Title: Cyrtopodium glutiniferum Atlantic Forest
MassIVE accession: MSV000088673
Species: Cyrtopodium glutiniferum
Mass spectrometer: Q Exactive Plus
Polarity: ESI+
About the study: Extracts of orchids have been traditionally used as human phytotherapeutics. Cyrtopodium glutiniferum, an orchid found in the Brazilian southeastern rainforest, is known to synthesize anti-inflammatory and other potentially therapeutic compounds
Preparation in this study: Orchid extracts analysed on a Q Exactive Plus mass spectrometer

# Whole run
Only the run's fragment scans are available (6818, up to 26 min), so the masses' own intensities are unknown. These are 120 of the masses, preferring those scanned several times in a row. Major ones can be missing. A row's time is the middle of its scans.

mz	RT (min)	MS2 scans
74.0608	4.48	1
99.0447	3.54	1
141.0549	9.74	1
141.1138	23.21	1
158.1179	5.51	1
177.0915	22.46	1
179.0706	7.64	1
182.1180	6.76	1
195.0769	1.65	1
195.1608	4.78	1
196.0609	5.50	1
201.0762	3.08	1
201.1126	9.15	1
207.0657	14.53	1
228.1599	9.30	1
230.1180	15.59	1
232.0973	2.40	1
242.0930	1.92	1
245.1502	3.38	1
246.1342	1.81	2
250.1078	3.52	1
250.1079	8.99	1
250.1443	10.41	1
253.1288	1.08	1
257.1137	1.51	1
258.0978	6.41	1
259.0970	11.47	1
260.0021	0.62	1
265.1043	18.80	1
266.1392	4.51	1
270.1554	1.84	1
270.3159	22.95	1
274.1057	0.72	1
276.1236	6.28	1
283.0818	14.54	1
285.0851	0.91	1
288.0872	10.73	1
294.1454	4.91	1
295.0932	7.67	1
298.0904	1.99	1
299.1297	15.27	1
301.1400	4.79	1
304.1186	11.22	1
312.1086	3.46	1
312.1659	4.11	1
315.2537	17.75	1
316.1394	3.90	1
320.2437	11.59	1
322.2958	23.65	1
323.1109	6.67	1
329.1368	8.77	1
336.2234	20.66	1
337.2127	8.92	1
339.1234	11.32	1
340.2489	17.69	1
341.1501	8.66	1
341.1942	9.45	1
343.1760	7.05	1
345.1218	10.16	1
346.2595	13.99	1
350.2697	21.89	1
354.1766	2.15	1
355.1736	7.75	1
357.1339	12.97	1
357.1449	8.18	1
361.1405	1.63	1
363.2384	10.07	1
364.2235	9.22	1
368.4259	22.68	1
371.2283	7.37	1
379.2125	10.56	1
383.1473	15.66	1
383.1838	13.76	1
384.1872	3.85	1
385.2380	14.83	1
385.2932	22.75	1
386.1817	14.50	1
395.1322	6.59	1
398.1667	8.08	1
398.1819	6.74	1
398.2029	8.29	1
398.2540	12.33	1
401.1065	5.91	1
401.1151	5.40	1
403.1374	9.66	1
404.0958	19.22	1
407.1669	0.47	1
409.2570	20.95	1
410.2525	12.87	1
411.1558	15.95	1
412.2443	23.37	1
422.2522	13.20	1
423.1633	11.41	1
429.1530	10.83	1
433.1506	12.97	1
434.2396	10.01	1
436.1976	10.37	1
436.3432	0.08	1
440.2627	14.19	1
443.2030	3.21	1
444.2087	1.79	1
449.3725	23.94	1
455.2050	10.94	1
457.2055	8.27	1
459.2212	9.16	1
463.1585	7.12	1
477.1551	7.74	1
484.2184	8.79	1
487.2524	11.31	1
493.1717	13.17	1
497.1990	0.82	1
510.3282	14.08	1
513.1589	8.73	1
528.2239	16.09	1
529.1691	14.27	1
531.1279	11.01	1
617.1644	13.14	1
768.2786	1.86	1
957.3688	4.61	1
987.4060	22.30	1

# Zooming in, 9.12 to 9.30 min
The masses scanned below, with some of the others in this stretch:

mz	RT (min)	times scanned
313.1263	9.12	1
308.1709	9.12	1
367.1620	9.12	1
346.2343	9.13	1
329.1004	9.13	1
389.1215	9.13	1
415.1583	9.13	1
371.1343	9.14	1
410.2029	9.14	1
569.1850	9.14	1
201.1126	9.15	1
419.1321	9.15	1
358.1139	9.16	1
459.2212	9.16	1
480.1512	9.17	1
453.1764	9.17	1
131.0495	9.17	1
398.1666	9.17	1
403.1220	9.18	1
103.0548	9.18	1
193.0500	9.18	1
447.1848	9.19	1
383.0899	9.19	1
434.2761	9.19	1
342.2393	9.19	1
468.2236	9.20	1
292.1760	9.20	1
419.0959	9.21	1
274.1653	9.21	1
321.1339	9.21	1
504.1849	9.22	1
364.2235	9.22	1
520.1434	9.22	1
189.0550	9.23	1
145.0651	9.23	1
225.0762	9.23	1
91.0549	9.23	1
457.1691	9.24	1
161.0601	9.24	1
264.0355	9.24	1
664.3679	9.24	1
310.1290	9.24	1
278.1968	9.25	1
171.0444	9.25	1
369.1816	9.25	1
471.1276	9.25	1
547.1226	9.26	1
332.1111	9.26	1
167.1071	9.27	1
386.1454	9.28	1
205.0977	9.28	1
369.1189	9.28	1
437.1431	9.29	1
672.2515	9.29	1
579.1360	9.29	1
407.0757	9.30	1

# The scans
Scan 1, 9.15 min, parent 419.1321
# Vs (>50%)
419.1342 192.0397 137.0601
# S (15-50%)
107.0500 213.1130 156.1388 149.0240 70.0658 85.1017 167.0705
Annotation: Low-mass fragments fit 156.1388 C9H18NO+, 107.0500 C7H7O+, 85.1017 C6H13+, 70.0658 C4H8N+.

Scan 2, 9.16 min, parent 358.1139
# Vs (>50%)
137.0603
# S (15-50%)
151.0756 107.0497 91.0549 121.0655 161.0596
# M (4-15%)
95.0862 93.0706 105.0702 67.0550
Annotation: Likely formula C15H16O9 ([M+NH4]+, ion C15H20NO9+). A better scan would help confirm this. Confidence 0.91.
Peak assignments: m/z 161.0596 C10H9O2+ | m/z 151.0756 C9H11O2+ | m/z 137.0603 C8H9O2+ | m/z 121.0655 C8H9O+ | m/z 107.0497 C7H7O+ | m/z 105.0702 C8H9+ | m/z 95.0862 C7H11+ | m/z 93.0706 C7H9+ | m/z 91.0549 C7H7+ | m/z 67.0550 C5H7+

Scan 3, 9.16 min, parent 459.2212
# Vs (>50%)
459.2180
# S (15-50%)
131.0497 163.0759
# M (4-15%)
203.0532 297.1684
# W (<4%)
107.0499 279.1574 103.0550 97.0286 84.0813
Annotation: Mass differences fit C6H10O5 to 297.1684, C6H12O6 to 279.1574. Low-mass fragments fit 107.0499 C7H7O+, 103.0550 C8H7+, 97.0286 C5H5O2+, 84.0813 C5H10N+.

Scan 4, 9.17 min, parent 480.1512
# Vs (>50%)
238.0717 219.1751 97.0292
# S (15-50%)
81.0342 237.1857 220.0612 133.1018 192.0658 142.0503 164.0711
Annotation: Composition C22H26NO11+; not identified further. A better scan would help confirm this. Confidence 0.95.
Peak assignments: m/z 238.0717 C11H12NO5+ | m/z 220.0612 C11H10NO4+ | m/z 192.0658 C10H10NO3+ | m/z 164.0711 C9H10NO2+ | m/z 142.0503 C6H8NO3+ | m/z 133.1018 C10H13+ | m/z 97.0292 C5H5O2+ | m/z 81.0342 C5H5O+

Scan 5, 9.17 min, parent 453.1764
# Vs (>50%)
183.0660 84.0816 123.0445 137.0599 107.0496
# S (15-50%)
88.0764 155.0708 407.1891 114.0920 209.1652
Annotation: Low-mass fragments fit 155.0708 C8H11O3+, 123.0445 C7H7O2+, 114.0920 C6H12NO+, 107.0496 C7H7O+, 88.0764 C4H10NO+, 84.0816 C5H10N+.

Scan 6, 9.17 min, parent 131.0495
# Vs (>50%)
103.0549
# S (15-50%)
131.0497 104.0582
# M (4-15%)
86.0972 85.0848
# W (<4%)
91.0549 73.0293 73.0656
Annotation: Composition C9H7O+; not identified further. A better scan would help confirm this. Confidence 0.94.
Peak assignments: m/z 131.0497 precursor | m/z 103.0549 C8H7+ loss of CO

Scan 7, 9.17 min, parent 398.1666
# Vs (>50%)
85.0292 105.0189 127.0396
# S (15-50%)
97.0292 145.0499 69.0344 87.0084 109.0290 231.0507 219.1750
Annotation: Likely formula C15H24O11 ([M+NH4]+, ion C15H28NO11+). Confidence 0.96.
Peak assignments: m/z 145.0499 C6H9O4+ | m/z 127.0396 C6H7O3+ | m/z 109.0290 C6H5O2+ | m/z 105.0189 C3H5O4+ | m/z 97.0292 C5H5O2+ | m/z 87.0084 C3H3O3+ | m/z 85.0292 C4H5O2+ | m/z 69.0344 C4H5O+

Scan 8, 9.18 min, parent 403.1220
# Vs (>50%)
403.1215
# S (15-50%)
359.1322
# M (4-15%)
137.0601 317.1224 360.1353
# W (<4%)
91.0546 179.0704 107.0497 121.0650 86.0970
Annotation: Comes out with scan 7, and the two masses fit one molecule, C15H24O11, as [M+NH4]+ there and [M+Na]+ here. From this scan alone: Mass differences fit CO2 to 359.1322, C3H2O3 to 317.1224. Low-mass fragments fit 121.0650 C8H9O+, 107.0497 C7H7O+, 91.0546 C7H7+, 86.0970 C5H12N+.

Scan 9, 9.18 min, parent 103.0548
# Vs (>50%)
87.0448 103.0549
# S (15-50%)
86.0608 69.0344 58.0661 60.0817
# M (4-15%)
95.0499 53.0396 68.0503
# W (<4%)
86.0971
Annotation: Composition C8H7+; not identified further. May be an in-source fragment. Some main peaks are unassigned, so the spectrum may be mixed.

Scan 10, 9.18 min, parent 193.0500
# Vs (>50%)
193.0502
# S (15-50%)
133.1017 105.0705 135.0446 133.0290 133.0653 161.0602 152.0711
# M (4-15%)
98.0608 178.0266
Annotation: Likely formula C10H8O4 ([M+H]+, ion C10H9O4+).

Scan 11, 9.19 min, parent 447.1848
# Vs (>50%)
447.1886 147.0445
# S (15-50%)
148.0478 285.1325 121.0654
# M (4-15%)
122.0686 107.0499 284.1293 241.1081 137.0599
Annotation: Mass differences fit C6H10O5 to 285.1325. Low-mass fragments fit 121.0654 C8H9O+, 107.0499 C7H7O+.

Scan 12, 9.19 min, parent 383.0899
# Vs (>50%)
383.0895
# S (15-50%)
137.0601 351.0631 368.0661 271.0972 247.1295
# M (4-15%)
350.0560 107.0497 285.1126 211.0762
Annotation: Mass differences fit H3PO4 to 285.1126. Low-mass fragments fit 107.0497 C7H7O+.

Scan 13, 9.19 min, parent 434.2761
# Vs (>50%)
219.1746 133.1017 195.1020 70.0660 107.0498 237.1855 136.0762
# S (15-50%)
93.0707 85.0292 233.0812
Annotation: Composition C21H40NO8+; not identified further. Confidence 0.99.
Peak assignments: m/z 237.1855 C15H25O2+ | m/z 233.0812 C13H13O4+ | m/z 219.1746 C15H23O+ | m/z 195.1020 C11H15O3+ | m/z 133.1017 C10H13+ | m/z 107.0498 C7H7O+ | m/z 93.0707 C7H9+ | m/z 85.0292 C4H5O2+

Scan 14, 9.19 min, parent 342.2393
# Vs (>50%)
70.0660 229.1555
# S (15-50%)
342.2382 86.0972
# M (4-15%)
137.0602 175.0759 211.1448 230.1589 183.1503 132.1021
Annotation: [M+H]+ of C17H31N3O4: diprotin A, CCC(C)C(N)C(=O)N1CCCC1C(=O)NC(C(=O)O)C(C)CC, or an isomer much like it. Confidence 0.95. Likely class: Carboxylic acids and derivatives.
Ranked candidates for C17H31N3O4 [M+H]+: diprotin A, CCC(C)C(N)C(=O)N1CCCC1C(=O)NC(C(=O)O)C(C)CC (0.07) | Leu-Pro-Ile, CCC(C)C(NC(=O)C1CCCN1C(=O)C(N)CC(C)C)C(=O)O (0.04) | Ile-Pro-Leu, CCC(C)C(N)C(=O)N1CCCC1C(=O)NC(CC(C)C)C(=O)O (0.04) | none of these (0.85)
Peak assignments: m/z 342.2382 precursor | m/z 229.1555 C11H21N2O3+ | m/z 211.1448 C11H19N2O2+ | m/z 183.1503 C10H19N2O+ | m/z 175.0759 C11H11O2+ | m/z 137.0602 C8H9O2+ | m/z 132.1021 C6H14NO2+ | m/z 86.0972 C5H12N+ | m/z 70.0660 C4H8N+

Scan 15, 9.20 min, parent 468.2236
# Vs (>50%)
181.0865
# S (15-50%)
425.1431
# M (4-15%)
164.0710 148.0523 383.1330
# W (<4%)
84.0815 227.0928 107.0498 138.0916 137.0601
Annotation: Tentative composition C23H34NO9+. Confidence 0.51.
Peak assignments: m/z 181.0865 C10H13O3+ | m/z 164.0710 C9H10NO2+

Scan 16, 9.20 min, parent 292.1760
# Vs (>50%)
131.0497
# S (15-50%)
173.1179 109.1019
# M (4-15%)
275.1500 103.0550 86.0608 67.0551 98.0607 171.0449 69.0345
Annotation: Tentative composition C13H26NO6+. Confidence 0.65.
Peak assignments: m/z 275.1500 C13H23O6+ loss of NH3 | m/z 173.1179 C9H17O3+ | m/z 131.0497 C9H7O+ | m/z 109.1019 C8H13+ | m/z 103.0550 C8H7+ | m/z 69.0345 C4H5O+ | m/z 67.0551 C5H7+

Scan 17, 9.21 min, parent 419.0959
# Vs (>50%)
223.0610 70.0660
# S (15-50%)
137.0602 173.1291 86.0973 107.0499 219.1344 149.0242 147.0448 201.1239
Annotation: Elutes with scan 7, and together they fit one molecule, C15H24O11, as [M+NH4]+ there and [M+K]+ here. From this scan alone: Low-mass fragments fit 173.1291 C8H17N2O2+, 107.0499 C7H7O+, 86.0973 C5H12N+.

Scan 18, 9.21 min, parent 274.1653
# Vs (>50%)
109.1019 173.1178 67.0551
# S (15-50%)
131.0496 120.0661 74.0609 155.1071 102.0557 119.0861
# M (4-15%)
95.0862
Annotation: Likely formula C13H23NO5 ([M+H]+, ion C13H24NO5+). Confidence 0.91. Likely class: Carboxylic acids and derivatives.
Ranked candidates for C13H23NO5 [M+H]+: CC(O)C(NC(=O)CCCCCCCC=O)C(=O)O (in silico) (0.13) | CC(=O)CCCCCCC(=O)NC(C(=O)O)C(C)O (in silico) (0.04) | none of these (0.83)
Peak assignments: m/z 173.1178 C9H17O3+ | m/z 155.1071 C9H15O2+ | m/z 131.0496 C9H7O+ | m/z 120.0661 C4H10NO3+ | m/z 119.0861 C9H11+ | m/z 109.1019 C8H13+ | m/z 102.0557 C4H8NO2+ | m/z 95.0862 C7H11+ | m/z 74.0609 C3H8NO+ | m/z 67.0551 C5H7+

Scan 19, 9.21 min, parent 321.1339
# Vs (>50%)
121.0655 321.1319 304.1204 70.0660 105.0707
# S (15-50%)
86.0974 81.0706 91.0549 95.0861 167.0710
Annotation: Low-mass fragments fit 121.0655 C8H9O+, 105.0707 C8H9+, 95.0861 C7H11+, 91.0549 C7H7+, 86.0974 C5H12N+, 81.0706 C6H9+.

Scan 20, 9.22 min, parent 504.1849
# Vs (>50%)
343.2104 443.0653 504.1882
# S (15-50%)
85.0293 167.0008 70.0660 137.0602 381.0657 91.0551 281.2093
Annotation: Low-mass fragments fit 91.0551 C7H7+, 85.0293 C4H5O2+.

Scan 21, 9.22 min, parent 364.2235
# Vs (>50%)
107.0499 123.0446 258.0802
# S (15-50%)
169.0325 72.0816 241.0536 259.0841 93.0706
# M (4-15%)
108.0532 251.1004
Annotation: [M+H]+ of C19H29N3O4; a weak lead is Val-Val-Phe, CC(C)C(N)C(=O)NC(C(=O)NC(Cc1ccccc1)C(=O)O)C(C)C or something close to it. A better scan would help confirm this. Confidence 0.60.
Peak assignments: m/z 123.0446 C7H7O2+ | m/z 107.0499 C7H7O+ | m/z 93.0706 C7H9+ | m/z 72.0816 C4H10N+

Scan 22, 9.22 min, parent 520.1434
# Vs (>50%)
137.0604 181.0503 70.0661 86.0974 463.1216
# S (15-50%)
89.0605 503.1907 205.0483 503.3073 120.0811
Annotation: Low-mass fragments fit 137.0604 C8H9O2+, 120.0811 C8H10N+, 89.0605 C4H9O2+, 86.0974 C5H12N+.

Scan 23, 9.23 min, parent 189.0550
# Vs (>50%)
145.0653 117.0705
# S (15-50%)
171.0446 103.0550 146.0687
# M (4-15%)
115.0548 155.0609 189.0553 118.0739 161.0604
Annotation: Composition C11H9O3+; not identified further. Confidence 1.00.
Peak assignments: m/z 189.0553 precursor | m/z 171.0446 C11H7O2+ loss of H2O | m/z 161.0604 C10H9O2+ loss of CO | m/z 145.0653 C10H9O+ loss of CO2 | m/z 117.0705 C9H9+ loss of C2O3 | m/z 115.0548 C9H7+ loss of C2H2O3 | m/z 103.0550 C8H7+ loss of C3H2O3

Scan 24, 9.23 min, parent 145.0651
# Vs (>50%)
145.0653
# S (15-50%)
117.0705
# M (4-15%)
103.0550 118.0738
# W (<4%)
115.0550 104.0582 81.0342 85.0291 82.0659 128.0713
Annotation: Likely formula C10H8O ([M+H]+, ion C10H9O+). Confidence 0.83.
Ranked candidates for C10H8O [M+H]+: O=C1CC2c3ccccc3C12 (in silico) (0.08) | tricyclo[5.2.1.02,6]deca-1,6,8-trien-3-one, O=C1CCC2=C3C=CC(=C12)C3 (0.05) | Naphthalene 1,2-oxide, C1=CC2OC2c2ccccc21 (0.05) | none of these (0.82)
Peak assignments: m/z 145.0653 precursor | m/z 117.0705 C9H9+ loss of CO | m/z 115.0550 C9H7+ loss of CH2O | m/z 103.0550 C8H7+ loss of C2H2O | m/z 81.0342 C5H5O+ loss of C5H4

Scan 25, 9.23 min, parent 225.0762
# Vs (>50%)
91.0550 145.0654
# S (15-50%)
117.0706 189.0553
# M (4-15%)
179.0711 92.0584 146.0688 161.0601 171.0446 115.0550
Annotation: Likely formula C11H12O5 ([M+H]+, ion C11H13O5+). Confidence 0.99.
Ranked candidates for C11H12O5 [M+H]+: 2-Benzyl-2-hydroxybutanedioic acid, O=C(O)CC(O)(Cc1ccccc1)C(=O)O (0.11) | none of these (0.89)
Peak assignments: m/z 189.0553 C11H9O3+ loss of 2 H2O | m/z 179.0711 C10H11O3+ loss of CH2O2 | m/z 171.0446 C11H7O2+ loss of 3 H2O | m/z 161.0601 C10H9O2+ loss of CH2O2 + H2O | m/z 145.0654 C10H9O+ loss of CH4O4 | m/z 117.0706 C9H9+ | m/z 115.0550 C9H7+ | m/z 91.0550 C7H7+

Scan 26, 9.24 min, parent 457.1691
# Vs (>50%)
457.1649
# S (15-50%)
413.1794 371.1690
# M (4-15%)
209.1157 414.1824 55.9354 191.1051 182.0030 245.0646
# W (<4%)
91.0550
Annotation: Mass differences fit CO2 to 413.1794, C3H2O3 to 371.1690. Low-mass fragments fit 91.0550 C7H7+.

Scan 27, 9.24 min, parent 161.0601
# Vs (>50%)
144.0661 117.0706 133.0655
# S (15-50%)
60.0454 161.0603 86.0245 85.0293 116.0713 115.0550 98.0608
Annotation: Likely formula C10H8O2 ([M+H]+, ion C10H9O2+).

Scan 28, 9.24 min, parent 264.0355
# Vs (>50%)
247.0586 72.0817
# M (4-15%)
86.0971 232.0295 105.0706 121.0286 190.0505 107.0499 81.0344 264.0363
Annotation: Unknown.

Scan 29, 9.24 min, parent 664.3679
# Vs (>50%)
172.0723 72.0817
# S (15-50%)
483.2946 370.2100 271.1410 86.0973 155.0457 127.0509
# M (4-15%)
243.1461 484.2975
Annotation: Likely formula C31H49N7O9 ([M+H]+, ion C31H50N7O9+). Confidence 0.98. Likely class: Carboxylic acids and derivatives.
Peak assignments: m/z 483.2946 C22H39N6O6+ | m/z 243.1461 C10H19N4O3+ | m/z 172.0723 C6H10N3O3+ | m/z 155.0457 C6H7N2O3+ | m/z 127.0509 C5H7N2O2+ | m/z 86.0973 C5H12N+ | m/z 72.0817 C4H10N+

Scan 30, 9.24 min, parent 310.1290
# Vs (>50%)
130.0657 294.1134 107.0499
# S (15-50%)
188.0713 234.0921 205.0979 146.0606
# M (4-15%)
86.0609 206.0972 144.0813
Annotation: Likely formula C15H19NO6 ([M+H]+, ion C15H20NO6+). Confidence 0.90.
Peak assignments: m/z 188.0713 C11H10NO2+ | m/z 146.0606 C9H8NO+ | m/z 144.0813 C10H10N+ | m/z 130.0657 C9H8N+ | m/z 107.0499 C7H7O+ | m/z 86.0609 C4H8NO+

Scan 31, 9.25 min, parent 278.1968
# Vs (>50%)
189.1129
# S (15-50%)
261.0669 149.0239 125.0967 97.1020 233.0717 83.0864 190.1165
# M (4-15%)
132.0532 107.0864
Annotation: Likely formula C13H24O5 ([M+NH4]+, ion C13H28NO5+). Confidence 0.95.
Ranked candidates for C13H24O5 [M+NH4]+: 9-(4-hydroxybutoxy)-9-oxononanoic acid, O=C(O)CCCCCCCC(=O)OCCCCO (0.17) | 9-(2-hydroxybutoxy)-9-oxononanoic acid, CCC(O)COC(=O)CCCCCCCC(=O)O (0.12) | none of these (0.71)
Peak assignments: m/z 189.1129 C9H17O4+ loss of C4H11NO | m/z 125.0967 C8H13O+ | m/z 107.0864 C8H11+ | m/z 97.1020 C7H13+ | m/z 83.0864 C6H11+

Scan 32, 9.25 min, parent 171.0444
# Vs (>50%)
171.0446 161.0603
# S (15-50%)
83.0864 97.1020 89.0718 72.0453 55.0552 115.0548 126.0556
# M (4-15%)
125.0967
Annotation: Composition C11H7O2+; not identified further. This ion alone may not settle the call. Some main peaks are unassigned, so the spectrum may be mixed.

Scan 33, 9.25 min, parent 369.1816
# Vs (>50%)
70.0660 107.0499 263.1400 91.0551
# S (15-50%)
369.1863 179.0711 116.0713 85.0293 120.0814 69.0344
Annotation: Likely formula C21H24N2O4 ([M+H]+, ion C21H25N2O4+). Confidence 0.96. Likely class: Carboxylic acids and derivatives.
Peak assignments: m/z 369.1863 precursor | m/z 263.1400 C14H19N2O3+ | m/z 179.0711 C10H11O3+ | m/z 120.0814 C8H10N+ | m/z 116.0713 C5H10NO2+ | m/z 107.0499 C7H7O+ | m/z 91.0551 C7H7+ | m/z 85.0293 C4H5O2+ | m/z 70.0660 C4H8N+ | m/z 69.0344 C4H5O+

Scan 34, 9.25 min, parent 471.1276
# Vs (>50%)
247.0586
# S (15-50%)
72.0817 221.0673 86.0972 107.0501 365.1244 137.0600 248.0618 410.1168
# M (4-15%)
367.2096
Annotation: Appears at about the same time as scan 25, and the two masses fit one molecule, C11H12O5, as [M+H]+ there and [2M+Na]+ here. Without that clue: Low-mass fragments fit 107.0501 C7H7O+, 86.0972 C5H12N+.

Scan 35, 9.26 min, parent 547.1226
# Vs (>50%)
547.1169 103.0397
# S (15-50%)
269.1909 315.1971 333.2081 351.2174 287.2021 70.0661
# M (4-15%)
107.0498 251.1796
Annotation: Low-mass fragments fit 107.0498 C7H7O+, 103.0397 C4H7O3+.

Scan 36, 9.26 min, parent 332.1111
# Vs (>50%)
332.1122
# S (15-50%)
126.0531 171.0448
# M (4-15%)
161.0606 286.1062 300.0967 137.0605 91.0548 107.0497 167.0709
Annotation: Comes out with scan 30, and together they fit one molecule, C15H19NO6, as [M+H]+ there and [M+Na]+ here. So this ion is probably C15H19NNaO6+.
Peak assignments: m/z 332.1122 precursor | m/z 286.1062 C14H17NNaO4+ loss of CH2O2 | m/z 171.0448 C11H7O2+ | m/z 167.0709 C9H11O3+ | m/z 161.0606 C10H9O2+ | m/z 137.0605 C8H9O2+ | m/z 126.0531 C4H9NNaO2+ | m/z 107.0497 C7H7O+ | m/z 91.0548 C7H7+

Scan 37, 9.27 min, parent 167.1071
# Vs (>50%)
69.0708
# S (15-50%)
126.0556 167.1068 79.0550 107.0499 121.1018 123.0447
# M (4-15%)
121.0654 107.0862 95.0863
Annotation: Likely formula C10H14O2 ([M+H]+, ion C10H15O2+). Confidence 0.83.
Peak assignments: m/z 167.1068 precursor | m/z 123.0447 C7H7O2+ loss of C3H8 | m/z 121.1018 C9H13+ loss of CH2O2 | m/z 121.0654 C8H9O+ loss of C2H6O | m/z 107.0862 C8H11+ loss of C2H4O2 | m/z 107.0499 C7H7O+ loss of C3H8O | m/z 95.0863 C7H11+ loss of C3H4O2 | m/z 79.0550 C6H7+ loss of C4H8O2 | m/z 69.0708 C5H9+ loss of C5H6O2

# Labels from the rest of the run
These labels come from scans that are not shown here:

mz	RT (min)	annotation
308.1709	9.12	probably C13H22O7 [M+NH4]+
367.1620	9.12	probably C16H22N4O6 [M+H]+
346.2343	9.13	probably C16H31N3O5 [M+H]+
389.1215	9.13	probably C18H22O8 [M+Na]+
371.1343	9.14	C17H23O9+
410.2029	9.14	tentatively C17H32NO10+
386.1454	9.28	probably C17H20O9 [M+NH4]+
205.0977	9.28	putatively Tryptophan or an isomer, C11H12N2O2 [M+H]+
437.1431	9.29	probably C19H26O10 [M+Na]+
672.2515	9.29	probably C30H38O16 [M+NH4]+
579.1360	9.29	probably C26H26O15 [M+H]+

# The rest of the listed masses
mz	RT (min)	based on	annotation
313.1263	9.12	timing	probably [M+Na]+ of the molecule that gives 308.1709 (C13H22O7)
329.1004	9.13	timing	probably [M+K]+ of the molecule that gives 308.1709 (C13H22O7)
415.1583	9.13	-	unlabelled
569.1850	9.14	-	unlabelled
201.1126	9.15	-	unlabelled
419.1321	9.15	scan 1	unlabelled
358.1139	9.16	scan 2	probably C15H16O9 [M+NH4]+
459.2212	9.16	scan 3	unlabelled
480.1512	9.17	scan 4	probably C22H26NO11+
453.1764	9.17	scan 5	unlabelled
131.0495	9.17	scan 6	probably C9H7O+
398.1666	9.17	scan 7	probably C15H24O11 [M+NH4]+
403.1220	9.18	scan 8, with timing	probably [M+Na]+ of the molecule that gives 398.1666 (C15H24O11)
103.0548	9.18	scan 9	probably C8H7+ (the spectrum may be mixed)
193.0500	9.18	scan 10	probably C10H8O4 [M+H]+
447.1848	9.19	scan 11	unlabelled
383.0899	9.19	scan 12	unlabelled
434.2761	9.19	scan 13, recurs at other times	C21H40NO8+ (perhaps background, or a peak's tail)
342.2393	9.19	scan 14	diprotin A or an isomer, C17H31N3O4 [M+H]+
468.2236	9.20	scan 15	tentatively C23H34NO9+
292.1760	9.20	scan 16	tentatively C13H26NO6+
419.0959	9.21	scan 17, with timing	probably [M+K]+ of the molecule that gives 398.1666 (C15H24O11)
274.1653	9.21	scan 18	probably C13H23NO5 [M+H]+
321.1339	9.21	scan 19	unlabelled
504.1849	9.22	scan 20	unlabelled
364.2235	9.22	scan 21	tentatively Val-Val-Phe or an isomer, C19H29N3O4 [M+H]+
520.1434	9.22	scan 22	unlabelled
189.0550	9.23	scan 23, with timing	probably [M+H-2H2O]+ of the molecule that gives 225.0762 (C11H12O5)
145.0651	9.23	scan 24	probably C10H8O [M+H]+
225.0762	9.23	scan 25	probably C11H12O5 [M+H]+
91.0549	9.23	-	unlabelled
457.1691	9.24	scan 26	unlabelled
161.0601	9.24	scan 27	probably C10H8O2 [M+H]+
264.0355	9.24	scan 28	unlabelled
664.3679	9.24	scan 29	probably C31H49N7O9 [M+H]+
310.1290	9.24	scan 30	probably C15H19NO6 [M+H]+
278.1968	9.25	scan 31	probably C13H24O5 [M+NH4]+
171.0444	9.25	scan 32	probably C11H7O2+ (the spectrum may be mixed)
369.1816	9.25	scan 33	probably C21H24N2O4 [M+H]+
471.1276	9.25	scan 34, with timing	probably [2M+Na]+ of the molecule that gives 225.0762 (C11H12O5)
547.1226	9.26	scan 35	unlabelled
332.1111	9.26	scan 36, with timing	probably [M+Na]+ of the molecule that gives 310.1290 (C15H19NO6)
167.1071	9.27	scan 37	probably C10H14O2 [M+H]+
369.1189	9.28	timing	probably [M+H]+ of the molecule that gives 386.1454 (C17H20O9)
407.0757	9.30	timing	probably [M+K]+ of the molecule that gives 386.1454 (C17H20O9)

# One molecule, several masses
- At 9.12 min, 3 masses probably come from one molecule, C13H22O7: 308.1709 [M+NH4]+, 313.1263 [M+Na]+ and 329.1004 [M+K]+.
- At 9.17 min, 3 masses probably come from one molecule, C15H24O11: 398.1666 [M+NH4]+, 403.1220 [M+Na]+ and 419.0959 [M+K]+.
- At 9.23 min, 3 masses probably come from one molecule, C11H12O5: 225.0762 [M+H]+, 189.0550 [M+H-2H2O]+ and 471.1276 [2M+Na]+.
- At 9.24 min, 2 masses probably come from one molecule, C15H19NO6: 310.1290 [M+H]+ and 332.1111 [M+Na]+.
- At 9.28 min, 3 masses probably come from one molecule, C17H20O9: 386.1454 [M+NH4]+, 369.1189 [M+H]+ and 407.0757 [M+K]+.